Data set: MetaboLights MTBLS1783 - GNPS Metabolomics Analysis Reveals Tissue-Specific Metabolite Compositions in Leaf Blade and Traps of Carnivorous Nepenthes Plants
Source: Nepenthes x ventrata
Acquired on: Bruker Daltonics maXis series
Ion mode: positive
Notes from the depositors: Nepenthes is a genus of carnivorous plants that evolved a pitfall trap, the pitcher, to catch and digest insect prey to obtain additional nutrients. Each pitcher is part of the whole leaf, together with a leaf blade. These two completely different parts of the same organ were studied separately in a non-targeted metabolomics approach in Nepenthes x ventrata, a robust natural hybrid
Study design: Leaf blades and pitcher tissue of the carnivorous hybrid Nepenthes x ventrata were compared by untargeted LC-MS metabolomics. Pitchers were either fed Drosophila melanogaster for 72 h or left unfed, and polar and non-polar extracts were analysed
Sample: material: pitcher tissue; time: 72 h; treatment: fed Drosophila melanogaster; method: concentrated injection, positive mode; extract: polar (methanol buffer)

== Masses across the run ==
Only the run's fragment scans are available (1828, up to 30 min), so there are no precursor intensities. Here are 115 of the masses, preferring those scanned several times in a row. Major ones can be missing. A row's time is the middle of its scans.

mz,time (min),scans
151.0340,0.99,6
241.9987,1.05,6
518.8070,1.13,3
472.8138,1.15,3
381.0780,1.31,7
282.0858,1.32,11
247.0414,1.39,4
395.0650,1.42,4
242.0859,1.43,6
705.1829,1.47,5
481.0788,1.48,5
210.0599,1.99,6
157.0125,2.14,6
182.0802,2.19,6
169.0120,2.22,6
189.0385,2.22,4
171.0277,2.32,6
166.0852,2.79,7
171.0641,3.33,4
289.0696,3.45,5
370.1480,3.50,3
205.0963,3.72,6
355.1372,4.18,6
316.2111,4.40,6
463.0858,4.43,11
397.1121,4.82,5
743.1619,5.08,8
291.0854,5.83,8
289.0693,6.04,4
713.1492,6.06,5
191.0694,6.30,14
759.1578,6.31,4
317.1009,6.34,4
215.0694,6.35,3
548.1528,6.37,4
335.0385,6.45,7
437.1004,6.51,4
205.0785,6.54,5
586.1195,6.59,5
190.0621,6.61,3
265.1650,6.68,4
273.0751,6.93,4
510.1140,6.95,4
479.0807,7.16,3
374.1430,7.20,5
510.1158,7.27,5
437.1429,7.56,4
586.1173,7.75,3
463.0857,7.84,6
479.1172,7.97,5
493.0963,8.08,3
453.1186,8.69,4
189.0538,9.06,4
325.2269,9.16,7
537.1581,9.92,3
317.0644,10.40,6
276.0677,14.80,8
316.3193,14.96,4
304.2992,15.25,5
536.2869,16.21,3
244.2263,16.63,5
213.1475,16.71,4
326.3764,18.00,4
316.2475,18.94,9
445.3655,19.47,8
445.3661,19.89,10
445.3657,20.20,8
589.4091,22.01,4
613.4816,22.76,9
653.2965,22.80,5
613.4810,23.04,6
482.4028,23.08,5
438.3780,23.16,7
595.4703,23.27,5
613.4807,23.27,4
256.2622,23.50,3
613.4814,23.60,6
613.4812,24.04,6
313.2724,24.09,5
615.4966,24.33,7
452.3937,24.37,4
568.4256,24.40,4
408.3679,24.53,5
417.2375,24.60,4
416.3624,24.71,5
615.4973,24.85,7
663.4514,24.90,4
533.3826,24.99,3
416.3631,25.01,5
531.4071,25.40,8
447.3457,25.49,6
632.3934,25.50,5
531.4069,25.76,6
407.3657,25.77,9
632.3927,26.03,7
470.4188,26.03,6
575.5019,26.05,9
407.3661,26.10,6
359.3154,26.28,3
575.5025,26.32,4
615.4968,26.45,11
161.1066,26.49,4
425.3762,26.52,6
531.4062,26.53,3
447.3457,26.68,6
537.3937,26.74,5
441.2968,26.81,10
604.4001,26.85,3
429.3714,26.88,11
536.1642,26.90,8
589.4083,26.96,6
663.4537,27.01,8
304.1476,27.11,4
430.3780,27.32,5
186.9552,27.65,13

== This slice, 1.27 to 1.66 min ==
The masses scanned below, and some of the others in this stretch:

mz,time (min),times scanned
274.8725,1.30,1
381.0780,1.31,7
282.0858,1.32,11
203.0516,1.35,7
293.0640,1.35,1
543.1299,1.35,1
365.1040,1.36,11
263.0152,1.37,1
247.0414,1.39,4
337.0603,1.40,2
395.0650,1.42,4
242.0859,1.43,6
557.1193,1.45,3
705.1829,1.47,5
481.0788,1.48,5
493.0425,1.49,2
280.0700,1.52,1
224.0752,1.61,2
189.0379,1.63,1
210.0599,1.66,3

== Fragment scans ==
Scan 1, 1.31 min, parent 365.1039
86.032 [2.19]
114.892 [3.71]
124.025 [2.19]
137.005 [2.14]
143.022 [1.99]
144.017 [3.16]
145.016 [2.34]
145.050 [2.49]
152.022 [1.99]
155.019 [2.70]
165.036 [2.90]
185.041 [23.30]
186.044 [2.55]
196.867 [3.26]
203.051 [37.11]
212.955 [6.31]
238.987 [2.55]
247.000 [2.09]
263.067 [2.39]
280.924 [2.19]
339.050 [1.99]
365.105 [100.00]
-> The ion is C12H22NaO11+.
Fragment ions:
365.105 C12H22NaO11+ (precursor)
203.051 C6H12NaO6+
185.041 C6H10NaO5+
145.050 C6H9O4+

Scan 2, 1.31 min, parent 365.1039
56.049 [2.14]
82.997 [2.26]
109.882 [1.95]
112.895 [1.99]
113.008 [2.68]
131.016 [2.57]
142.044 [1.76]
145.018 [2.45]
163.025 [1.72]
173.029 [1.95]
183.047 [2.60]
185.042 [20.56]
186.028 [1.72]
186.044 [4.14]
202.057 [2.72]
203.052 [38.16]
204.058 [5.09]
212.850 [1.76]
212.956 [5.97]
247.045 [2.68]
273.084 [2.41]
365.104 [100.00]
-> The ion is C12H22NaO11+.
Fragment ions:
365.104 C12H22NaO11+ (precursor)
247.045 C9H11O8+
203.052 C6H12NaO6+
185.042 C6H10NaO5+

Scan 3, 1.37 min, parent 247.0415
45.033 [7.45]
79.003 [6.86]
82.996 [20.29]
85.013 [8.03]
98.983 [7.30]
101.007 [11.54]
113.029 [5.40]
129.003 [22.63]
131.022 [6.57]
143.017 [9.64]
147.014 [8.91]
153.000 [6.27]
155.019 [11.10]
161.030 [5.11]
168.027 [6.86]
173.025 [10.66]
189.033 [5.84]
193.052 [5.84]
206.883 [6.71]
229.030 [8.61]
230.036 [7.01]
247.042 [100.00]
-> Tentative composition C7H12NaO8+. This scan alone may not settle the call.

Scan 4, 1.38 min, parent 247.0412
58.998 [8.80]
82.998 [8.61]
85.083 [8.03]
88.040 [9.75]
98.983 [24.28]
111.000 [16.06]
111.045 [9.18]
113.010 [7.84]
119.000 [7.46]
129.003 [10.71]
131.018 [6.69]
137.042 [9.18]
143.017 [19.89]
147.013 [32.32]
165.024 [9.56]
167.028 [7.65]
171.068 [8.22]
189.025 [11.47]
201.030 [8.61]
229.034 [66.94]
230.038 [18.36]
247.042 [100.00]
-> Tentative composition C7H12NaO8+. This scan alone may not settle the call.

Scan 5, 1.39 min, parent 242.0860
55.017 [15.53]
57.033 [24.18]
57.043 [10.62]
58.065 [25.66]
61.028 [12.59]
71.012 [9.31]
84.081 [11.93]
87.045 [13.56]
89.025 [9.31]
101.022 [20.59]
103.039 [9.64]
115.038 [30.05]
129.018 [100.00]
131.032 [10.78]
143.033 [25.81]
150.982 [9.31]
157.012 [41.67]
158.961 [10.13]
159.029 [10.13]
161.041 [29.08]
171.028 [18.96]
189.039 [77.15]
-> The ion is C7H16NO8+.
Fragment ions:
189.039 C7H9O6+
171.028 C7H7O5+
159.029 C6H7O5+
157.012 C6H5O5+
143.033 C6H7O4+
129.018 C5H5O4+
115.038 C5H7O3+
103.039 C4H7O3+
101.022 C4H5O3+
87.045 C4H7O2+
71.012 C3H3O2+
61.028 C2H5O2+
57.033 C3H5O+
55.017 C3H3O+

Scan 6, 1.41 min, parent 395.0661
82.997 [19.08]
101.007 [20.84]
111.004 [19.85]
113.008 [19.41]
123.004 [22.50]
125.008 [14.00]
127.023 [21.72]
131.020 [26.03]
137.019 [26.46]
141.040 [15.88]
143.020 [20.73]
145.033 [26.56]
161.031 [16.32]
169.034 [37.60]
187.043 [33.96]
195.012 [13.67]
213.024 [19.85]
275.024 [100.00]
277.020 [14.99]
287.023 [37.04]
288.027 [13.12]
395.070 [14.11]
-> Tentative formulas, best first: C14H16N2NaO10+ 0.11.

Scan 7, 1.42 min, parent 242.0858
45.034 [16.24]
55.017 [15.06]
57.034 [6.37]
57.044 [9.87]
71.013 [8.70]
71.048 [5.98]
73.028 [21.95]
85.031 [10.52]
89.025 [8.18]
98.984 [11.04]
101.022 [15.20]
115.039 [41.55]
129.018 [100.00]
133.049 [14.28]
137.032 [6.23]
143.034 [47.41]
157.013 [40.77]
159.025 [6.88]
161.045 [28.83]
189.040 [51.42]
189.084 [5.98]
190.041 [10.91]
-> Likely formula C7H12O8 ([M+NH4]+, ion C7H16NO8+).
Fragment ions:
189.040 C7H9O6+
161.045 C6H9O5+
157.013 C6H5O5+
143.034 C6H7O4+
133.049 C5H9O4+
129.018 C5H5O4+
115.039 C5H7O3+
101.022 C4H5O3+
73.028 C3H5O2+
71.048 C4H7O+
71.013 C3H3O2+
57.034 C3H5O+
55.017 C3H3O+
45.034 C2H5O+

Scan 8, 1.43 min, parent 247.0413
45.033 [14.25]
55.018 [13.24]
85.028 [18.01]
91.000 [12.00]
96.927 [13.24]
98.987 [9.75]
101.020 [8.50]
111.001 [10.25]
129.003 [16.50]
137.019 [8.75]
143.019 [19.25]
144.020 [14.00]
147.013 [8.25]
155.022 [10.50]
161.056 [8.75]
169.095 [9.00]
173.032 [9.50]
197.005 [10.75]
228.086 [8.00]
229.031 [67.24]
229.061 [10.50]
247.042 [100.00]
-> Elutes with scan 7, and together they fit one molecule, C7H12O8, as [M+NH4]+ there and [M+Na]+ here. That would make the ion C7H12NaO8+.
Fragment ions:
247.042 C7H12NaO8+ (precursor)
229.031 C7H10NaO7+
101.020 C2H6NaO3+
85.028 C4H5O2+
55.018 C3H3O+
45.033 C2H5O+

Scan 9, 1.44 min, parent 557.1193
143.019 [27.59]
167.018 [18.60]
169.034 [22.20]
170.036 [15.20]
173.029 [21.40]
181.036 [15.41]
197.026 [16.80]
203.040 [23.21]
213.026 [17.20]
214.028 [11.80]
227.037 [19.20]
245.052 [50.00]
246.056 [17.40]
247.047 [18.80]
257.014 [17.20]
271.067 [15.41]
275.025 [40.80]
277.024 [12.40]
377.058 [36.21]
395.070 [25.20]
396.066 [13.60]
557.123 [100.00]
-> Losses from the precursor: C6H10O5 to 395.070, C6H12O6 to 377.058.

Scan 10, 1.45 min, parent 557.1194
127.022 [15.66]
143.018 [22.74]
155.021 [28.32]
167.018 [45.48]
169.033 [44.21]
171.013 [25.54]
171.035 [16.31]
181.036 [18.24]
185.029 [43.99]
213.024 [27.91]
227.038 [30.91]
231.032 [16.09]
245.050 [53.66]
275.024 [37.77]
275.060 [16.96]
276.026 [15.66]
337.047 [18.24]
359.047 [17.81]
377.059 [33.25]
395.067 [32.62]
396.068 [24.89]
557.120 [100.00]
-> Losses from the precursor: C6H10O5 to 395.067, C6H12O6 to 377.059.

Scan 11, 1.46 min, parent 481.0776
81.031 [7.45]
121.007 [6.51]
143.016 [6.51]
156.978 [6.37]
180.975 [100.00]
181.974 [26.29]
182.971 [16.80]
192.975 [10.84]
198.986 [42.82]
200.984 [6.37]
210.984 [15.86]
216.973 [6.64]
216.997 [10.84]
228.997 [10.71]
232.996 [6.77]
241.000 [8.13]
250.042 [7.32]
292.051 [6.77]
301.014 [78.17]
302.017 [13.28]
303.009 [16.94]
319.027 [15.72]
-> Losses from the precursor: C6H10O5 to 319.027, C6H12O6 to 301.014.

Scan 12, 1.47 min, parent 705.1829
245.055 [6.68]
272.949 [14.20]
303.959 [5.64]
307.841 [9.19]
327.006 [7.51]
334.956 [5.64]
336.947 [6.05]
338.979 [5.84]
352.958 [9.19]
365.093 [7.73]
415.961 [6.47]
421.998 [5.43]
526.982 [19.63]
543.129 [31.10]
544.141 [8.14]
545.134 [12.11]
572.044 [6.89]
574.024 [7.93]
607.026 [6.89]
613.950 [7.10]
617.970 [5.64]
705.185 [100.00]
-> Tentative composition C27H38NaO20+. This scan alone may not settle the call.
Fragment ions:
705.185 C27H38NaO20+ (precursor)
543.129 C21H28NaO15+

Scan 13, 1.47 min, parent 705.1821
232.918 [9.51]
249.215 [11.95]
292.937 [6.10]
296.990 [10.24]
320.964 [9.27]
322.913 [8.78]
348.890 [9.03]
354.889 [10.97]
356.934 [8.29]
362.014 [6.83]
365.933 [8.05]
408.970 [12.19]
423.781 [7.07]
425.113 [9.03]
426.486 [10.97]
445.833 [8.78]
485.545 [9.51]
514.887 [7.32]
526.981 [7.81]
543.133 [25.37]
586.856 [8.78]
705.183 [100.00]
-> Tentative composition C27H38NaO20+. This scan alone may not settle the call.
Fragment ions:
705.183 C27H38NaO20+ (precursor)
425.113 C12H25O16+

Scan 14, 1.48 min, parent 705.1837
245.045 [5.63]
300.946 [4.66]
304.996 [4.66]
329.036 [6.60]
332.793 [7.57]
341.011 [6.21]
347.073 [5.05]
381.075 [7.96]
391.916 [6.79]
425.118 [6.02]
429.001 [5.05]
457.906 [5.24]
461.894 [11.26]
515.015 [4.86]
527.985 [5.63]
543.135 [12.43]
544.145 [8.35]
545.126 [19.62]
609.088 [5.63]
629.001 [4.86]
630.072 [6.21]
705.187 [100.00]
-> Tentative composition C27H38NaO20+.
Fragment ions:
705.187 C27H38NaO20+ (precursor)
245.045 C13H9O5+

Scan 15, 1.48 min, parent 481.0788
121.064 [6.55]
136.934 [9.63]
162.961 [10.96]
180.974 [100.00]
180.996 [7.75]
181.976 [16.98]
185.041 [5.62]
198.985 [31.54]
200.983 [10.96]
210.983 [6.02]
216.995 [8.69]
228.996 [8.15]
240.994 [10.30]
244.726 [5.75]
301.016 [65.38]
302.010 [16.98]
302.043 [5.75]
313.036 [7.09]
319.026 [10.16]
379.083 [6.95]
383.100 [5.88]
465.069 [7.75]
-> Losses from the precursor: C6H10O5 to 319.026, C6H12O6 to 301.016.

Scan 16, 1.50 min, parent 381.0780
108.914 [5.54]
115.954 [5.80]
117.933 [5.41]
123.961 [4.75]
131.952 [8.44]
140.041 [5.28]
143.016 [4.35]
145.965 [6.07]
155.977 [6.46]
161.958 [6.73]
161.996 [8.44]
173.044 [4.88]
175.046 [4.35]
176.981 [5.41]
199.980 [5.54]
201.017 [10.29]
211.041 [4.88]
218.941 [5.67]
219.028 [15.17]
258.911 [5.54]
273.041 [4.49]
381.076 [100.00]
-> Tentative composition C15H18NaO10+. This scan alone may not settle the call.

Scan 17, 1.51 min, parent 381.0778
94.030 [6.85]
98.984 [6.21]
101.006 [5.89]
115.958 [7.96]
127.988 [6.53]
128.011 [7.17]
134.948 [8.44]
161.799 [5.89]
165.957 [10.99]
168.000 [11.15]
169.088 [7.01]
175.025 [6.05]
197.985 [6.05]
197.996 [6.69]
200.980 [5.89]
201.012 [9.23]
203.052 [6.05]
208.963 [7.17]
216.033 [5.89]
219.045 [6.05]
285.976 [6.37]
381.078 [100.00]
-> Tentative composition C15H18NaO10+. This scan alone may not settle the call.

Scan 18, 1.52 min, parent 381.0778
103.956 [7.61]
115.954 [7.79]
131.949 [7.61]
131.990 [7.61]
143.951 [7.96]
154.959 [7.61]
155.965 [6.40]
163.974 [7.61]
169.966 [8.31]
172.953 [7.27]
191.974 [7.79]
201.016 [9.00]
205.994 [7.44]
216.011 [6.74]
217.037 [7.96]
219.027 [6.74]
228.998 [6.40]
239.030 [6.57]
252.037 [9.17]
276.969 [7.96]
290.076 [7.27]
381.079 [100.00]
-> Tentative composition C15H18NaO10+. This scan alone may not settle the call.

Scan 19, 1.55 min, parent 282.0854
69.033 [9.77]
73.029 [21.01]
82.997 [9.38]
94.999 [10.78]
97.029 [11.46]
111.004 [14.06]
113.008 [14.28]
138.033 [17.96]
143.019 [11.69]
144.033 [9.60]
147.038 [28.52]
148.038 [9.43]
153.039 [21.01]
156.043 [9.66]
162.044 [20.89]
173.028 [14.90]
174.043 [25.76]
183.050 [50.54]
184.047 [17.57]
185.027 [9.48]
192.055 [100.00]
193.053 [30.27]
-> Small ions: 73.029 C3H5O2+.

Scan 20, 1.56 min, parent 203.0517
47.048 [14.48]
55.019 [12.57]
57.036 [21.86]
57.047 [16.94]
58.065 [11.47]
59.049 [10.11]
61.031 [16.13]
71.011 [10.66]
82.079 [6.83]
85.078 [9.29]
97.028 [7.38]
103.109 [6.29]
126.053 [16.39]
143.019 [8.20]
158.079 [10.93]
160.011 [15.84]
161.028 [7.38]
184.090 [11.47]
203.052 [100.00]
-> Tentative composition C6H12NaO6+. This scan alone may not settle the call.

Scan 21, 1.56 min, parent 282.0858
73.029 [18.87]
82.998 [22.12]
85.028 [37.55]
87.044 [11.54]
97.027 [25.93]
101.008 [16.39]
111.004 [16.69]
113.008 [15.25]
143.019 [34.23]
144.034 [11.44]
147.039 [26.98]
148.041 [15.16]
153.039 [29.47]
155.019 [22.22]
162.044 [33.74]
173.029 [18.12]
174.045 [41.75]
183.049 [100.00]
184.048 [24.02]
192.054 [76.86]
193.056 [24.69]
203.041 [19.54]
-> Small ions: 87.044 C4H7O2+, 73.029 C3H5O2+.

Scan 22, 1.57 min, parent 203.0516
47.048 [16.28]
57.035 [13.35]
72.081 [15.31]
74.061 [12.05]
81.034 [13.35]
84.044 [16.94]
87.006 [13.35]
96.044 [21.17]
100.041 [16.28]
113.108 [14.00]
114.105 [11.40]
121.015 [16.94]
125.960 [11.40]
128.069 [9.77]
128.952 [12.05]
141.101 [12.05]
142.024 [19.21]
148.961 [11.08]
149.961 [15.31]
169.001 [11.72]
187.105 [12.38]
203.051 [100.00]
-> Tentative composition C6H12NaO6+. This scan alone may not settle the call. Much of the strong signal is not assigned to this ion.

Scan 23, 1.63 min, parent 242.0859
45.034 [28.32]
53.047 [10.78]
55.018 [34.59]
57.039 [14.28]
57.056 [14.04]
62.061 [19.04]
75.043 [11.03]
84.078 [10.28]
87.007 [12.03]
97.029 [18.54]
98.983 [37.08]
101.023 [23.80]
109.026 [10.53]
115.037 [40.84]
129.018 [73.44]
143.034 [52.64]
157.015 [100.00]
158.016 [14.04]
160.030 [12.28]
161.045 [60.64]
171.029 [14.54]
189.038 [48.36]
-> Likely formula C7H12O8 ([M+NH4]+, ion C7H16NO8+).
Fragment ions:
189.038 C7H9O6+
171.029 C7H7O5+
143.034 C6H7O4+
129.018 C5H5O4+
115.037 C5H7O3+
101.023 C4H5O3+
97.029 C5H5O2+
87.007 C3H3O3+
55.018 C3H3O+
45.034 C2H5O+

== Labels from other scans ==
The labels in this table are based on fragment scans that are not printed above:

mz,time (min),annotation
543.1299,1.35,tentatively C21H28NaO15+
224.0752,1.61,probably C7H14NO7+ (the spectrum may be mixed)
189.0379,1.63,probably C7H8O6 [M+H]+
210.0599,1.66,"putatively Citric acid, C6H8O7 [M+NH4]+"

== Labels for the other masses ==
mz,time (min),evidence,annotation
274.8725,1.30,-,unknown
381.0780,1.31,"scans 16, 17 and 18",tentatively C15H18NaO10+
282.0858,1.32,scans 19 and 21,unknown
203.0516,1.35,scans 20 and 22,tentatively C6H12NaO6+
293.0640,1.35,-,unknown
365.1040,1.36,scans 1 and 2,C12H22NaO11+
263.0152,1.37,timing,probably [M+K]+ of the molecule that gives 242.0859 (C7H12O8)
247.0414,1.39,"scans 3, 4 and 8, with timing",probably [M+Na]+ of the molecule that gives 242.0859 (C7H12O8)
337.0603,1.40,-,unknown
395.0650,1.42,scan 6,unknown
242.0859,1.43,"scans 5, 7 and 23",probably C7H12O8 [M+NH4]+
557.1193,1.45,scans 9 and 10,unknown
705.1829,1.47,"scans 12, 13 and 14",tentatively C27H38NaO20+
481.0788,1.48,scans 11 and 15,unknown
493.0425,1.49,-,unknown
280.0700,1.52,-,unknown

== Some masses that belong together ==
- At 1.43 min, 3 masses probably come from one molecule, C7H12O8: 242.0859 [M+NH4]+, 247.0414 [M+Na]+ and 263.0152 [M+K]+.